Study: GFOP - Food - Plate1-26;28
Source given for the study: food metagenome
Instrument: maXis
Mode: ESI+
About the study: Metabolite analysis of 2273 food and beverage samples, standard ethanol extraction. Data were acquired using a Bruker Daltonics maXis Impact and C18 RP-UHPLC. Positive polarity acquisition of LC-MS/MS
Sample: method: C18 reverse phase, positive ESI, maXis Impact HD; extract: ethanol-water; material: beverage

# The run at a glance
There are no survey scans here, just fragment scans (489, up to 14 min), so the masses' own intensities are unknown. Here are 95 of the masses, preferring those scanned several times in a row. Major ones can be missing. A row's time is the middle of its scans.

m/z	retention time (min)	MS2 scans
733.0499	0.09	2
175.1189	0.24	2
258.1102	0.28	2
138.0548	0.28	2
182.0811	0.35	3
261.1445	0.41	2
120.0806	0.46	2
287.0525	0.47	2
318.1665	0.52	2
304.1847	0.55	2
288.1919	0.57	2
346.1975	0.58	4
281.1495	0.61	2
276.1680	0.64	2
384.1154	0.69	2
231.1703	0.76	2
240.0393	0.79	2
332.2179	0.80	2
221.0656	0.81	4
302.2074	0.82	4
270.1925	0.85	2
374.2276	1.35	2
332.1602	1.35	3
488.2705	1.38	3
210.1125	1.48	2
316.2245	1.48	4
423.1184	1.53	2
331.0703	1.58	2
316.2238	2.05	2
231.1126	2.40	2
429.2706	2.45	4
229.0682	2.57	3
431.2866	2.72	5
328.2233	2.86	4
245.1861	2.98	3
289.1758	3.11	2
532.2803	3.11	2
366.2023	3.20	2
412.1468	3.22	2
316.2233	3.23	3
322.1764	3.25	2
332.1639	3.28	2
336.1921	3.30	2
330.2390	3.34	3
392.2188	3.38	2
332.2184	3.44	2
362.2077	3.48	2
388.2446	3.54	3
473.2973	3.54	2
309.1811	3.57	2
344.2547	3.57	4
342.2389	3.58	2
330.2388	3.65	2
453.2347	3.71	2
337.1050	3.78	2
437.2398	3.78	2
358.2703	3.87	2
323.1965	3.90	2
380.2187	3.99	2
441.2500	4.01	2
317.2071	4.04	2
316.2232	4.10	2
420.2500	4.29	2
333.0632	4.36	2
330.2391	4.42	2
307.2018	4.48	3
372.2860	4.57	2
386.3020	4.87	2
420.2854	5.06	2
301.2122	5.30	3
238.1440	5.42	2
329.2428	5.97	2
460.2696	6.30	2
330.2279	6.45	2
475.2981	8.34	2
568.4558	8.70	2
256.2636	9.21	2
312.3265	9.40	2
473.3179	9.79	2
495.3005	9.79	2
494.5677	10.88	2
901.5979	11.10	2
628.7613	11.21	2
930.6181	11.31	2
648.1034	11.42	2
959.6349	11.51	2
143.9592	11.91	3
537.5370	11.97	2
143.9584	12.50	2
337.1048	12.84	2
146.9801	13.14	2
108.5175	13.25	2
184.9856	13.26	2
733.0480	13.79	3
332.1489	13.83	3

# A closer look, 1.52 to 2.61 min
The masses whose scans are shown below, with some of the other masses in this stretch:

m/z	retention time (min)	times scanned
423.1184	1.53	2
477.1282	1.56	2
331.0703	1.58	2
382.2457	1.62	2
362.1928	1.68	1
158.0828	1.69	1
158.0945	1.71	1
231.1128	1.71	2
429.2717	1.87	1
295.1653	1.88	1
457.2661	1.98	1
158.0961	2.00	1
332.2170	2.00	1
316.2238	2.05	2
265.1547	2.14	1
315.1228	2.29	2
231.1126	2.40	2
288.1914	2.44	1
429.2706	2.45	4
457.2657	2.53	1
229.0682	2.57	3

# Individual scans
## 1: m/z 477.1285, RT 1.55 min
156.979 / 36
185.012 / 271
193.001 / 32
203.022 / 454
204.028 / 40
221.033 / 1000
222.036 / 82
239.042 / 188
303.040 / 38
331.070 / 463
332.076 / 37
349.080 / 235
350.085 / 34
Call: Reads as metal adduct ion. A better scan would help confirm this.

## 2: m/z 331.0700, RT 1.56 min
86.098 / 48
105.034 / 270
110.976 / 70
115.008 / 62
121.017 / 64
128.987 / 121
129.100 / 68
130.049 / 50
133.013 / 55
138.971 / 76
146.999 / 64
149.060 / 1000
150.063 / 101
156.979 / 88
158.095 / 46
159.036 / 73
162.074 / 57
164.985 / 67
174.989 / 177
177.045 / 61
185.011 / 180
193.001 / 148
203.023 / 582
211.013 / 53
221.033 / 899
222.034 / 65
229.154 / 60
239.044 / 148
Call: Likely calcium adduct ion: CaC12H19O8+.

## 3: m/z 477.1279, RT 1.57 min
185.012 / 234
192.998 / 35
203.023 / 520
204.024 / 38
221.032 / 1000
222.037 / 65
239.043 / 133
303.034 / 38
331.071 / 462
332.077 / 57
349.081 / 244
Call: Reads as metal adduct ion.

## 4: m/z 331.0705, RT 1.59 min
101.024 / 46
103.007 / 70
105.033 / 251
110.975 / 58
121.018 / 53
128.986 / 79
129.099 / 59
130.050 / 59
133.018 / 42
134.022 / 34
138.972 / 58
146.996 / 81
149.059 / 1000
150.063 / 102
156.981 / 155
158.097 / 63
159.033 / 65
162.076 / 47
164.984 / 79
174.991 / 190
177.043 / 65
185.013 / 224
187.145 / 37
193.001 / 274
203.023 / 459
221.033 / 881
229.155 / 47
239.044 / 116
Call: Likely calcium adduct ion: CaC12H19O8+.

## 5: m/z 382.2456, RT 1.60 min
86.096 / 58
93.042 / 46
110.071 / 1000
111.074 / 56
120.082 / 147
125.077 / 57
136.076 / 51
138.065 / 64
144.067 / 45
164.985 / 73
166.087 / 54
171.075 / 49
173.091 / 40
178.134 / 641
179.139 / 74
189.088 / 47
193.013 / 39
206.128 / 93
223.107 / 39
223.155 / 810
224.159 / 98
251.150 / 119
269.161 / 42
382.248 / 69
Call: Ion C18H32N5O4+, likely [M+H]+ of C18H31N5O4; structure open. Likely class: Polypeptides.
Peak assignments:
- 86.096: C5H12N+
- 110.071: C5H8N3+
- 136.076: C8H10NO+
- 138.065: C6H8N3O+
- 166.087: C9H12NO2+
- 178.134: C10H16N3+
- 206.128: C11H16N3O+
- 223.155: C11H19N4O+
- 251.150: C12H19N4O2+
- 269.161: C12H21N4O3+
- 382.248: C18H32N5O4+ (precursor)
Candidates for C18H31N5O4 [M+H]+, with the chance of each:
- CC(C)CC(NC(=O)C(CC(C)C)NC(=O)C(N)Cc1cnc[nH]1)C(=O)O, p=16%
- CCC(C)C(NC(=O)C(CC(C)C)NC(=O)C(N)Cc1cnc[nH]1)C(=O)O, p=8%
- CCC(C)C(NC(=O)C(NC(=O)C(N)Cc1cnc[nH]1)C(C)CC)C(=O)O, p=8%
- CCC(C)C(NC(=O)C(N)Cc1cnc[nH]1)C(=O)NC(CC(C)C)C(=O)O, p=6%
- other, p=62%

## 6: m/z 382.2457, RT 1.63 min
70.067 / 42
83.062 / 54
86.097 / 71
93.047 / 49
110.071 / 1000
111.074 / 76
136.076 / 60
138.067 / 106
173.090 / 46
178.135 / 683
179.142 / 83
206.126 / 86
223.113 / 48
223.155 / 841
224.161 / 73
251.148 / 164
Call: Ion C18H32N5O4+, likely [M+H]+ of C18H31N5O4; structure open. Likely class: Polypeptides.
Peak assignments:
- 86.097: C5H12N+
- 110.071: C5H8N3+
- 136.076: C8H10NO+
- 138.067: C6H8N3O+
- 178.135: C12H18O+•
- 206.126: C6H16N5O3+
- 223.155: C11H19N4O+
Candidates for C18H31N5O4 [M+H]+, with the chance of each:
- CC(C)CC(NC(=O)C(CC(C)C)NC(=O)C(N)Cc1cnc[nH]1)C(=O)O, p=16%
- CCC(C)C(NC(=O)C(CC(C)C)NC(=O)C(N)Cc1cnc[nH]1)C(=O)O, p=8%
- CCC(C)C(NC(=O)C(NC(=O)C(N)Cc1cnc[nH]1)C(C)CC)C(=O)O, p=8%
- CCC(C)C(NC(=O)C(N)Cc1cnc[nH]1)C(=O)NC(CC(C)C)C(=O)O, p=6%
- other, p=62%

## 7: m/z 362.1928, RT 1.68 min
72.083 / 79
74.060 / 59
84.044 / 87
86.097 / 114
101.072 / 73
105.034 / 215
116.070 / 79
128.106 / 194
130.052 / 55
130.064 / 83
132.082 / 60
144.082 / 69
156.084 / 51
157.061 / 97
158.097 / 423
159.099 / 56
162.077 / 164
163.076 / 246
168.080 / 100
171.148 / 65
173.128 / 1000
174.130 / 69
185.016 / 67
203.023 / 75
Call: Low-mass fragments fit 173.128 C8H17N2O2+, 162.077 C7H8N5+, 157.061 C6H9N2O3+, 116.070 C5H10NO2+, 84.044 C4H6NO+, 74.060 C3H8NO+. No confident formula. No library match.

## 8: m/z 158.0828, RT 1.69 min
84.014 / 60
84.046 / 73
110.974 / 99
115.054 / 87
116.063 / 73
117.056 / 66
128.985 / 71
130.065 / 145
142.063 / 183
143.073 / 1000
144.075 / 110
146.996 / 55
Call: Low-mass fragments fit 130.065 C9H8N+, 115.054 C9H7+. No confident formula. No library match.

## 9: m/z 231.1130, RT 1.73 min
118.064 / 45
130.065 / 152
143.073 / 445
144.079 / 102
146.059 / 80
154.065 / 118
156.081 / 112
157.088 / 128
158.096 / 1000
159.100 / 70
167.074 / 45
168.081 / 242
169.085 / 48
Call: [M+H]+, C13H14N2O2, CC1NC(C(=O)O)Cc2c1[nH]c1ccccc21, Tetrahydroharman-3-carboxylic acid [level 2]. (Alkaloids and derivatives / Harmala alkaloids).
Peak assignments:
- 118.064: C8H8N+
- 130.065: C9H8N+ indolylmethyl (quinolinium)
- 143.073: C10H9N+•
- 146.059: C9H8NO+ (C4H7NO lost)
- 154.065: C11H8N+ (C2H7NO2 lost)
- 156.081: C11H10N+ (C2H5NO2 lost)
- 157.088: C11H11N+•
- 158.096: C11H12N+ (C2H3NO2 lost)
- 168.081: C12H10N+ (CH5NO2 lost)

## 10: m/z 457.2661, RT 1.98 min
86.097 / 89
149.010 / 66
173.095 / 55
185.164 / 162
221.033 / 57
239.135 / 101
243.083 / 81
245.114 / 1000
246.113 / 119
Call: The ion is C21H37N4O7+.

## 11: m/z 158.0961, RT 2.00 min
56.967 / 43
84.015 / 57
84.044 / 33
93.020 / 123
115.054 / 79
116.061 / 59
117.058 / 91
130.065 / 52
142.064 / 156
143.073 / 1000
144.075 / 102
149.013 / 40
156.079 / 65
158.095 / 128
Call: The ion is C11H12N+. May be an in-source fragment.
Peak assignments:
- 115.054: C9H7+ (C2H5N lost)
- 130.065: C9H8N+ (C2H4 lost)
- 142.064: C10H8N+ (CH4 lost)
- 143.073: C10H9N+•
- 158.095: C11H12N+ (precursor)

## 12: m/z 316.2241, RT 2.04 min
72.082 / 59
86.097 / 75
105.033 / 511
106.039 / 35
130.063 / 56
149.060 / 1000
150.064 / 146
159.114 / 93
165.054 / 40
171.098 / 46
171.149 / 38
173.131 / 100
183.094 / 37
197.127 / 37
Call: Best ion formula, uncertain: C15H30N3O4+.
Peak assignments:
- 86.097: C5H12N+
- 105.033: C7H5O+
- 149.060: C9H9O2+
Candidates for C15H29N3O4 [M+H]+, with the chance of each:
- CC(C)C(N)C(=O)NC(C(=O)NC(C(=O)O)C(C)C)C(C)C, p=20%
- other, p=80%

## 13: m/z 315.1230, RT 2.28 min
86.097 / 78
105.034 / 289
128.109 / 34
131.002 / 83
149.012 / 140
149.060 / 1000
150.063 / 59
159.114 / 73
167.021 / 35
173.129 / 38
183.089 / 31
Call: Diethylene glycol dibenzoate, O=C(OCCOCCOC(=O)c1ccccc1)c1ccccc1 or a close isomer (C18H18O5, [M+H]+).
Peak assignments:
- 105.034: C7H5O+
- 149.060: C9H9O2+
Candidates for C18H18O5 [M+H]+, with the chance of each:
- Diethylene glycol dibenzoate, O=C(OCCOCCOC(=O)c1ccccc1)c1ccccc1, p=41%
- other, p=59%

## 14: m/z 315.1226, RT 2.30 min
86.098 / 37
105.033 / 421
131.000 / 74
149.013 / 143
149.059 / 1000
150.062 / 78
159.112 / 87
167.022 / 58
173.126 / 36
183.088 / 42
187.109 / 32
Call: Diethylene glycol dibenzoate, O=C(OCCOCCOC(=O)c1ccccc1)c1ccccc1 or a close isomer (C18H18O5, [M+H]+).
Peak assignments:
- 105.033: C7H5O+
- 149.059: C9H9O2+
Candidates for C18H18O5 [M+H]+, with the chance of each:
- Diethylene glycol dibenzoate, O=C(OCCOCCOC(=O)c1ccccc1)c1ccccc1, p=41%
- other, p=59%

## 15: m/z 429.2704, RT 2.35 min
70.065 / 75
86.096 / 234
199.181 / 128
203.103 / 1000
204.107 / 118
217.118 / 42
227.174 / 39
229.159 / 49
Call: Ion C20H37N4O6+, likely [M+H]+ of C20H36N4O6; structure open. Likely class: Polypeptides.
Peak assignments:
- 70.065: C4H8N+
- 86.096: C5H12N+
- 199.181: C11H23N2O+
- 203.103: C8H15N2O4+
- 217.118: C9H17N2O4+
- 229.159: C16H21O+

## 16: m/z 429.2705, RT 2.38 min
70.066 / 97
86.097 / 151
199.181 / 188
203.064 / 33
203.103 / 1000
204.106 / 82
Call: Ion C20H37N4O6+, likely [M+H]+ of C20H36N4O6; structure open. Likely class: Polypeptides.
Peak assignments:
- 70.066: C4H8N+
- 86.097: C5H12N+
- 199.181: C11H23N2O+
- 203.103: C8H15N2O4+

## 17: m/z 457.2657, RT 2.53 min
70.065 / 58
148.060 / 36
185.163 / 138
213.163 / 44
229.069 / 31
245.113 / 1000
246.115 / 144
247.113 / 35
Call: The ion is C21H37N4O7+. Likely class: Polypeptides.
Peak assignments:
- 70.065: C4H8N+
- 213.163: C16H21+
- 245.113: C10H17N2O5+

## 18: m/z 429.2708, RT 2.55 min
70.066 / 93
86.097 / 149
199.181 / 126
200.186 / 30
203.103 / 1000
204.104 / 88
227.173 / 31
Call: Ion C20H37N4O6+, likely [M+H]+ of C20H36N4O6; structure open. Likely class: Polypeptides.
Peak assignments:
- 70.066: C4H8N+
- 86.097: C5H12N+
- 199.181: C11H23N2O+
- 203.103: C8H15N2O4+

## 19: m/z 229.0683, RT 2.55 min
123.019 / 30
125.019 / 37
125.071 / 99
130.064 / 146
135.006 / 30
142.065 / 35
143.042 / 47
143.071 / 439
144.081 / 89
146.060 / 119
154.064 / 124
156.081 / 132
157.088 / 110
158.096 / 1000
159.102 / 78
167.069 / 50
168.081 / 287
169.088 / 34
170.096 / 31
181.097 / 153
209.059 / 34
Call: Low-mass fragments fit 156.081 C11H10N+, 125.071 C6H9N2O+. No confident formula. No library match.

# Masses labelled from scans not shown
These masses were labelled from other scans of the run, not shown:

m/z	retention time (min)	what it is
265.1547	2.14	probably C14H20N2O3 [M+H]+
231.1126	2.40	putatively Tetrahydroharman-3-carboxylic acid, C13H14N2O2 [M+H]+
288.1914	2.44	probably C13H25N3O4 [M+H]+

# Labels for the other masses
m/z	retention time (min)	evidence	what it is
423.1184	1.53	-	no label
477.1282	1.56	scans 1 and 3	probably a metal adduct ion
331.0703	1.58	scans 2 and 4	probably a calcium adduct ion
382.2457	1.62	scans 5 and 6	probably C18H31N5O4 [M+H]+
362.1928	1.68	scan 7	no label
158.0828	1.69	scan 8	no label
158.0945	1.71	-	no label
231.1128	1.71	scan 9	putatively Tetrahydroharman-3-carboxylic acid, C13H14N2O2 [M+H]+
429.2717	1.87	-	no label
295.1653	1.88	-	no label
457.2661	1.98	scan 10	probably C21H37N4O7+
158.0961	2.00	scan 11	probably C11H12N+
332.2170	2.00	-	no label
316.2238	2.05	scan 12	tentatively C15H30N3O4+
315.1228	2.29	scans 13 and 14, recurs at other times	Diethylene glycol dibenzoate or an isomer, C18H18O5 [M+H]+, usually a lab contaminant (perhaps background, or a peak's tail)
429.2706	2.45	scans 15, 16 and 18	probably C20H36N4O6 [M+H]+
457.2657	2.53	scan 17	C21H37N4O7+
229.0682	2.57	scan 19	no label